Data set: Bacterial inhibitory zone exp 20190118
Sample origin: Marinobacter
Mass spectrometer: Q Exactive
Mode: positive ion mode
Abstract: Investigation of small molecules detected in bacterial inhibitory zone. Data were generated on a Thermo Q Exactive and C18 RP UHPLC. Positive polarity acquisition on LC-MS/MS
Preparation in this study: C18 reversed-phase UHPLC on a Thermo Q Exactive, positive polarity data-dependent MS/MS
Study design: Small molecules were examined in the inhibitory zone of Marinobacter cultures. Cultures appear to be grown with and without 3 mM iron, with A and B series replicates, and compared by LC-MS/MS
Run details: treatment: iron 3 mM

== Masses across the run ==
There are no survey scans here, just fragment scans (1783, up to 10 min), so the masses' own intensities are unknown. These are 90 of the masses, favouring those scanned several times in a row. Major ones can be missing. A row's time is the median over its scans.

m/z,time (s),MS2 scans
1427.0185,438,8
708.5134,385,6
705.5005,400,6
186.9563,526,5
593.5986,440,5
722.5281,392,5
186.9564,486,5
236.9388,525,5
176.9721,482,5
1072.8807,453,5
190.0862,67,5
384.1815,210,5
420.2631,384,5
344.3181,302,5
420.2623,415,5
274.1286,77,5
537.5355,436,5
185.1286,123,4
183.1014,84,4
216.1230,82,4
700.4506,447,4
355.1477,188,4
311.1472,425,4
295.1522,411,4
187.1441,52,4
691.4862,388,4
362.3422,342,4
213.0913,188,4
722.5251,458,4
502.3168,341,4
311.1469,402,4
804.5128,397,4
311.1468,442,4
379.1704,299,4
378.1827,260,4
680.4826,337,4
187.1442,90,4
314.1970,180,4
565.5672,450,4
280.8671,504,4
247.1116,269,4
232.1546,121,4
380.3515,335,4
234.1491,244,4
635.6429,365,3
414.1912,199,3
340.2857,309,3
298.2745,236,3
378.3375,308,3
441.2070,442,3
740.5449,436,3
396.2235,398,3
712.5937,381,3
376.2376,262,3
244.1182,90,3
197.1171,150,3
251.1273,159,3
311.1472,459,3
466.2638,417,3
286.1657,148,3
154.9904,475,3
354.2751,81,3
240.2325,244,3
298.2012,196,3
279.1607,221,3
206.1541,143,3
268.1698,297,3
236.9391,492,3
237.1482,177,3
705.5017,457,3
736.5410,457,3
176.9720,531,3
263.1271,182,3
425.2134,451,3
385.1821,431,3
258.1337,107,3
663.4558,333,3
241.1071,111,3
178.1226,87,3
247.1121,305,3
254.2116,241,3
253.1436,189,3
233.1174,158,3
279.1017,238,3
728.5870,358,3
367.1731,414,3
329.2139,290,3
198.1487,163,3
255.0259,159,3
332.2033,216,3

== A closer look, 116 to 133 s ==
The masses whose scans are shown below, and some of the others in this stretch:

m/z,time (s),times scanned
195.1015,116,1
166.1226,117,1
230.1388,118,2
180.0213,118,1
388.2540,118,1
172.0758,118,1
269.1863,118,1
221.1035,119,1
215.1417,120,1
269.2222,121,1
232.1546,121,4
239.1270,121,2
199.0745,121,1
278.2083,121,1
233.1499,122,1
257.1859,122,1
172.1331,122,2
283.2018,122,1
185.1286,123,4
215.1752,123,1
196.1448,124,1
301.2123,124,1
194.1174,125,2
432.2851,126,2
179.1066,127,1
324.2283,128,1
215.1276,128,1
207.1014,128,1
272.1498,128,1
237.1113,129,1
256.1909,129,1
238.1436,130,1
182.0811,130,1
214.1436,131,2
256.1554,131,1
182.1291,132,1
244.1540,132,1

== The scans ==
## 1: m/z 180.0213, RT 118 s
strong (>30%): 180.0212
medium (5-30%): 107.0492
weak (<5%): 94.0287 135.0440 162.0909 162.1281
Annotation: Tentative composition C9H7ClNO+. A better scan would help confirm this. (p = 0.81).
Peak formulas, by exact mass: m/z 94.0287 C5H4NO+; m/z 107.0492 C7H7O+; m/z 180.0212 C9H7ClNO+ precursor

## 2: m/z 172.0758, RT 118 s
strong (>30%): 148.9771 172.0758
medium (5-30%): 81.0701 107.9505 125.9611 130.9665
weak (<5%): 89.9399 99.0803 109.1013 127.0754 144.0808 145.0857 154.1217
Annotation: The ion is C11H10NO+. Another ion of the same compound would help confirm this.

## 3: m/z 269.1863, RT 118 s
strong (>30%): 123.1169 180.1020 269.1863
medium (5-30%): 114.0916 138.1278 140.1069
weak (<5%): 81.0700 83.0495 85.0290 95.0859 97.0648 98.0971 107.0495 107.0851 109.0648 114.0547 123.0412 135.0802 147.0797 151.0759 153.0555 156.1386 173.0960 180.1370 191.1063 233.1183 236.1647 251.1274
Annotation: The ion is C14H25N2O3+. (p = 0.98).
Peak formulas, by exact mass: m/z 81.0700 C6H9+; m/z 107.0495 C7H7O+; m/z 107.0851 C8H11+; m/z 114.0916 C6H12NO+; m/z 123.1169 C9H15+; m/z 138.1278 C9H16N+; m/z 140.1069 C8H14NO+; m/z 147.0797 C10H11O+; m/z 151.0759 C9H11O2+; m/z 156.1386 C9H18NO+; m/z 180.1020 C10H14NO2+; m/z 191.1063 C12H15O2+; m/z 269.1863 C14H25N2O3+ precursor
Chance of each structure for C14H24N2O3 [M+H]+: CC1CC(=O)N(C2CC(C)(C)N(O)C(C)(C)C2)C1=O (10%); none of these (90%)

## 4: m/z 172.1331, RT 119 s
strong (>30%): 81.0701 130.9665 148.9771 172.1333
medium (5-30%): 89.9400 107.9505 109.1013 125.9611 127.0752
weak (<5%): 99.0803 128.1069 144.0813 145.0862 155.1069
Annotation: The ion is C9H18NO2+.

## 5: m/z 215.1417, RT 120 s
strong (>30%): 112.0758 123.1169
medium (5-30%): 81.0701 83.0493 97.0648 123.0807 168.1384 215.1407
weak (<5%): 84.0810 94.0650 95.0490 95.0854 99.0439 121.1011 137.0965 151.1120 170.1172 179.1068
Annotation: Low-mass fragments fit 123.1169 C9H15+, 81.0701 C6H9+.

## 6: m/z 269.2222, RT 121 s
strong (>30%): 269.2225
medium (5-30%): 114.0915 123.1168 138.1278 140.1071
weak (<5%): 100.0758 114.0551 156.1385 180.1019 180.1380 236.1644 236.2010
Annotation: Tentative composition C15H29N2O2+. (p = 0.80).
Peak formulas, by exact mass: m/z 100.0758 C5H10NO+; m/z 114.0551 C5H8NO2+; m/z 114.0915 C6H12NO+; m/z 123.1168 C9H15+; m/z 138.1278 C9H16N+; m/z 140.1071 C8H14NO+; m/z 156.1385 C9H18NO+; m/z 180.1380 C11H18NO+; m/z 269.2225 C15H29N2O2+ precursor
Chance of each structure for C15H28N2O2 [M+H]+: 1-(1-hydroxy-2,2,6,6-tetramethylpiperidin-4-yl)azepan-2-one, CC1(C)CC(N2CCCCCC2=O)CC(C)(C)N1O (36%); CC1CCCC(=O)N1C1CC(C)(C)N(O)C(C)(C)C1 (9%); none of these (55%)

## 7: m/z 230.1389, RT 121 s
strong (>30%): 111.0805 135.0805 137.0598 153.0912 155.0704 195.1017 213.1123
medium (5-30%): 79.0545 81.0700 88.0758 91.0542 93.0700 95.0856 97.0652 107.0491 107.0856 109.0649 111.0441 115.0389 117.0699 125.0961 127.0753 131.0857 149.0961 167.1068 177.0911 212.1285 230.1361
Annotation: The ion is C11H20NO4+. (p = 1.00).
Peak formulas, by exact mass: m/z 79.0545 C6H7+; m/z 81.0700 C6H9+; m/z 91.0542 C7H7+; m/z 93.0700 C7H9+; m/z 95.0856 C7H11+; m/z 97.0652 C6H9O+; m/z 107.0491 C7H7O+; m/z 107.0856 C8H11+; m/z 109.0649 C7H9O+; m/z 111.0441 C6H7O2+; m/z 111.0805 C7H11O+; m/z 115.0389 C5H7O3+; m/z 117.0699 C9H9+; m/z 125.0961 C8H13O+; m/z 127.0753 C7H11O2+; m/z 131.0857 C10H11+; m/z 135.0805 C9H11O+; m/z 137.0598 C8H9O2+; m/z 149.0961 C10H13O+; m/z 153.0912 C9H13O2+; m/z 155.0704 C8H11O3+; m/z 167.1068 C10H15O2+; m/z 177.0911 C11H13O2+; m/z 195.1017 C11H15O3+; m/z 212.1285 C11H18NO3+; m/z 213.1123 C11H17O4+; m/z 230.1361 C11H20NO4+ precursor

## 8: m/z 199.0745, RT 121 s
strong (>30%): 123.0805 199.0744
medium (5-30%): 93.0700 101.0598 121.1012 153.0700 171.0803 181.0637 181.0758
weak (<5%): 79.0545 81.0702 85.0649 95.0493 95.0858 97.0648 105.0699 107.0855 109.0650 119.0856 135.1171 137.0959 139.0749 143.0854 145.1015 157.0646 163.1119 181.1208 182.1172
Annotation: Tentative composition C11H12NaO2+. Another ion of the same compound would help confirm this. (p = 0.62).
Peak formulas, by exact mass: m/z 79.0545 C6H7+; m/z 81.0702 C6H9+; m/z 93.0700 C7H9+; m/z 97.0648 C6H9O+; m/z 101.0598 C5H9O2+; m/z 107.0855 C8H11+; m/z 109.0650 C7H9O+; m/z 181.0637 C11H10NaO+; m/z 199.0744 C11H12NaO2+ precursor

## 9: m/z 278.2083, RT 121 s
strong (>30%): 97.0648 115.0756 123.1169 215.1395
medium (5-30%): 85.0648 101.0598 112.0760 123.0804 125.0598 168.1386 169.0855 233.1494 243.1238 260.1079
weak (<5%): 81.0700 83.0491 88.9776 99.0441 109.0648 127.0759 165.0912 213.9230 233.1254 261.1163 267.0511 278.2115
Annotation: Losses from the precursor: C2H7N to 233.1494. Low-mass fragments fit 123.1169 C9H15+.

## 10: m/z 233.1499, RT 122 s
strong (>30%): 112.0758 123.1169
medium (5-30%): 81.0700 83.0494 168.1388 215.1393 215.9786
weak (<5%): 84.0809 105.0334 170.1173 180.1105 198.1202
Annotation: Tentative composition C10H21N2O4+. (p = 0.56).
Peak formulas, by exact mass: m/z 81.0700 C6H9+; m/z 83.0494 C5H7O+; m/z 112.0758 C6H10NO+; m/z 123.1169 C9H15+; m/z 215.1393 C10H19N2O3+

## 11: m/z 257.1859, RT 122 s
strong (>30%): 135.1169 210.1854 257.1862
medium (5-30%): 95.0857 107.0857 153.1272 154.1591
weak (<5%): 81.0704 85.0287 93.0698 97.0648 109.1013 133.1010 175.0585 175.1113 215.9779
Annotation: Tentative composition C13H25N2O3+. (p = 0.77).
Peak formulas, by exact mass: m/z 85.0287 C4H5O2+; m/z 93.0698 C7H9+; m/z 95.0857 C7H11+; m/z 107.0857 C8H11+; m/z 135.1169 C10H15+; m/z 153.1272 C10H17O+; m/z 154.1591 C10H20N+; m/z 257.1862 C13H25N2O3+ precursor

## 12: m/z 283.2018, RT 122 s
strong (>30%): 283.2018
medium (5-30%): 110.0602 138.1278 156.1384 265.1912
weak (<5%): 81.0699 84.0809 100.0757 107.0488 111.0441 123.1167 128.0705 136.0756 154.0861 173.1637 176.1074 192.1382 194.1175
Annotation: The ion is C15H27N2O3+. (p = 0.99).
Peak formulas, by exact mass: m/z 84.0809 C5H10N+; m/z 100.0757 C5H10NO+; m/z 110.0602 C6H8NO+; m/z 111.0441 C6H7O2+; m/z 123.1167 C9H15+; m/z 128.0705 C6H10NO2+; m/z 136.0756 C8H10NO+; m/z 138.1278 C9H16N+; m/z 154.0861 C8H12NO2+; m/z 156.1384 C9H18NO+; m/z 192.1382 C12H18NO+; m/z 194.1175 C11H16NO2+; m/z 265.1912 C15H25N2O2+; m/z 283.2018 C15H27N2O3+ precursor

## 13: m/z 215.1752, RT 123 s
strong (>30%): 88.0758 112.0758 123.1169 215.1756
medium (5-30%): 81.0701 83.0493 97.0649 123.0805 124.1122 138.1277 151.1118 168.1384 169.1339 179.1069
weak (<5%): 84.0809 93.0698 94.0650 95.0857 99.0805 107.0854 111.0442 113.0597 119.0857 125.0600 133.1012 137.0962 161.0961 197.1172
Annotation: Ion C11H23N2O2+, likely [M+H]+ of C11H22N2O2; structure open. (p = 0.88).
Peak formulas, by exact mass: m/z 81.0701 C6H9+; m/z 83.0493 C5H7O+; m/z 88.0758 C4H10NO+; m/z 97.0649 C6H9O+; m/z 112.0758 C6H10NO+; m/z 113.0597 C6H9O2+; m/z 123.1169 C9H15+; m/z 124.1122 C8H14N+; m/z 133.1012 C10H13+; m/z 137.0962 C9H13O+; m/z 138.1277 C9H16N+; m/z 151.1118 C10H15O+; m/z 168.1384 C10H18NO+; m/z 169.1339 C9H17N2O+; m/z 215.1756 C11H23N2O2+ precursor

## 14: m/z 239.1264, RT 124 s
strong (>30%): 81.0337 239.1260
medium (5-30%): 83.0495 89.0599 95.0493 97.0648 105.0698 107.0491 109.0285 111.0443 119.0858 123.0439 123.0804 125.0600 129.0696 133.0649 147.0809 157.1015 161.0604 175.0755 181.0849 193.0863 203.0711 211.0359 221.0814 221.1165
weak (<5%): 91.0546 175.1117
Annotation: Ion C13H19O4+, likely [M+H]+ of C13H18O4; structure open. A better scan would help confirm this. (p = 0.76).
Peak formulas, by exact mass: m/z 81.0337 C5H5O+; m/z 83.0495 C5H7O+; m/z 89.0599 C4H9O2+; m/z 91.0546 C7H7+; m/z 95.0493 C6H7O+; m/z 97.0648 C6H9O+; m/z 105.0698 C8H9+; m/z 107.0491 C7H7O+; m/z 109.0285 C6H5O2+; m/z 111.0443 C6H7O2+; m/z 119.0858 C9H11+; m/z 123.0439 C7H7O2+; m/z 125.0600 C7H9O2+; m/z 129.0696 C10H9+; m/z 133.0649 C9H9O+; m/z 147.0809 C10H11O+; m/z 157.1015 C12H13+; m/z 161.0604 C10H9O2+; m/z 175.0755 C11H11O2+; m/z 175.1117 C12H15O+; m/z 181.0849 C10H13O3+; m/z 193.0863 C11H13O3+; m/z 221.1165 C13H17O3+; m/z 239.1260 C13H19O4+ precursor

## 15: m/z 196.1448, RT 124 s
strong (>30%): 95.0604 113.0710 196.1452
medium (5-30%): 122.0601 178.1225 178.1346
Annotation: Ion C10H18N3O+, likely [M+H]+ of C10H17N3O; structure open. (p = 0.96).
Peak formulas, by exact mass: m/z 95.0604 C5H7N2+; m/z 113.0710 C5H9N2O+; m/z 122.0601 C7H8NO+; m/z 178.1346 C10H16N3+; m/z 196.1452 C10H18N3O+ precursor

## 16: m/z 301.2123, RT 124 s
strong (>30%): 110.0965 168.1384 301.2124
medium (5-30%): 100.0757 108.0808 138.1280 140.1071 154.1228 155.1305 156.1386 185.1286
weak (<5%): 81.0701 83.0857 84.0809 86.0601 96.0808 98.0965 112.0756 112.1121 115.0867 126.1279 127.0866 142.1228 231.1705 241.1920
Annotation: Ion C15H29N2O4+, likely [M+H]+ of C15H28N2O4; structure open. (p = 0.72).
Peak formulas, by exact mass: m/z 100.0757 C5H10NO+; m/z 108.0808 C7H10N+; m/z 110.0965 C7H12N+; m/z 138.1280 C9H16N+; m/z 140.1071 C8H14NO+; m/z 154.1228 C9H16NO+; m/z 156.1386 C9H18NO+; m/z 168.1384 C10H18NO+; m/z 185.1286 C9H17N2O2+; m/z 301.2124 C15H29N2O4+ precursor

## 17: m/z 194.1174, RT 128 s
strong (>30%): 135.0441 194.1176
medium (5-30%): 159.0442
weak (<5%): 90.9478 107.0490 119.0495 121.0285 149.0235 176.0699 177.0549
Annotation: The ion is C11H16NO2+. (p = 1.00).
Peak formulas, by exact mass: m/z 107.0490 C7H7O+; m/z 119.0495 C8H7O+; m/z 135.0441 C8H7O2+; m/z 194.1176 C11H16NO2+ precursor

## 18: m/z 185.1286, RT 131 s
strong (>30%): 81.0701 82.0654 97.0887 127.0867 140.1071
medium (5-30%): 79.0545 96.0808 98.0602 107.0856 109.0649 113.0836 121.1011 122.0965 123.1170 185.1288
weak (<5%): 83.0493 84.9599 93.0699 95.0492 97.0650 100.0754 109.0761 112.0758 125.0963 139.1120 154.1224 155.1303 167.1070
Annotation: Ion C9H17N2O2+, likely [M+H]+ of C9H16N2O2; structure open. (p = 0.74).
Peak formulas, by exact mass: m/z 79.0545 C6H7+; m/z 81.0701 C6H9+; m/z 82.0654 C5H8N+; m/z 96.0808 C6H10N+; m/z 98.0602 C5H8NO+; m/z 107.0856 C8H11+; m/z 109.0649 C7H9O+; m/z 112.0758 C6H10NO+; m/z 122.0965 C8H12N+; m/z 125.0963 C8H13O+; m/z 127.0867 C6H11N2O+; m/z 140.1071 C8H14NO+; m/z 185.1288 C9H17N2O2+ precursor

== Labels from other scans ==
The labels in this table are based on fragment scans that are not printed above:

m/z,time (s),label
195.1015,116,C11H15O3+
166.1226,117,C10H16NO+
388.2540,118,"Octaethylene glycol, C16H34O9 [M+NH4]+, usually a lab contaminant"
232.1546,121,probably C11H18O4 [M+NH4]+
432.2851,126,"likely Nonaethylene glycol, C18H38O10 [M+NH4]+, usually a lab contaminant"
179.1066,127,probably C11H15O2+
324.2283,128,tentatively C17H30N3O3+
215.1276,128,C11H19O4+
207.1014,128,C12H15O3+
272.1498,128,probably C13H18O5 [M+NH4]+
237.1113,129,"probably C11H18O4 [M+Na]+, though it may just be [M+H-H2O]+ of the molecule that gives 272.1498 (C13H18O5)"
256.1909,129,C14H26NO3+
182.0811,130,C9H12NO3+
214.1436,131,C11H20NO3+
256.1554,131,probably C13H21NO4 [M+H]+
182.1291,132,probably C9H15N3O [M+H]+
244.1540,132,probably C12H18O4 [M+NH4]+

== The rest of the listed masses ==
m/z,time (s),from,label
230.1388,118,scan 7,C11H20NO4+
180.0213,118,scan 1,tentatively C9H7ClNO+
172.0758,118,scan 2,probably C11H10NO+
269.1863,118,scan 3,C14H25N2O3+
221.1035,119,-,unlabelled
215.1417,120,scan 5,unlabelled
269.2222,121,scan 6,tentatively C15H29N2O2+
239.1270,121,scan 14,probably C13H18O4 [M+H]+
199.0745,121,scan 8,tentatively C11H12NaO2+
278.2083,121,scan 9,unlabelled
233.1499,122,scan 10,tentatively C10H21N2O4+
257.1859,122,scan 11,tentatively C13H25N2O3+
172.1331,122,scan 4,probably C9H18NO2+
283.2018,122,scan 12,C15H27N2O3+
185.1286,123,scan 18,probably C9H16N2O2 [M+H]+
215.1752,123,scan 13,probably C11H22N2O2 [M+H]+
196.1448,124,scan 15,probably C10H17N3O [M+H]+
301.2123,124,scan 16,probably C15H28N2O4 [M+H]+
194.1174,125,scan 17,C11H16NO2+
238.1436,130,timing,probably [M+H-H2O]+ of the molecule that gives 256.1554 (C13H21NO4)

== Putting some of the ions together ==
- At 131 s, 2 masses probably come from one molecule, C13H21NO4: 256.1554 [M+H]+ and 238.1436 [M+H-H2O]+.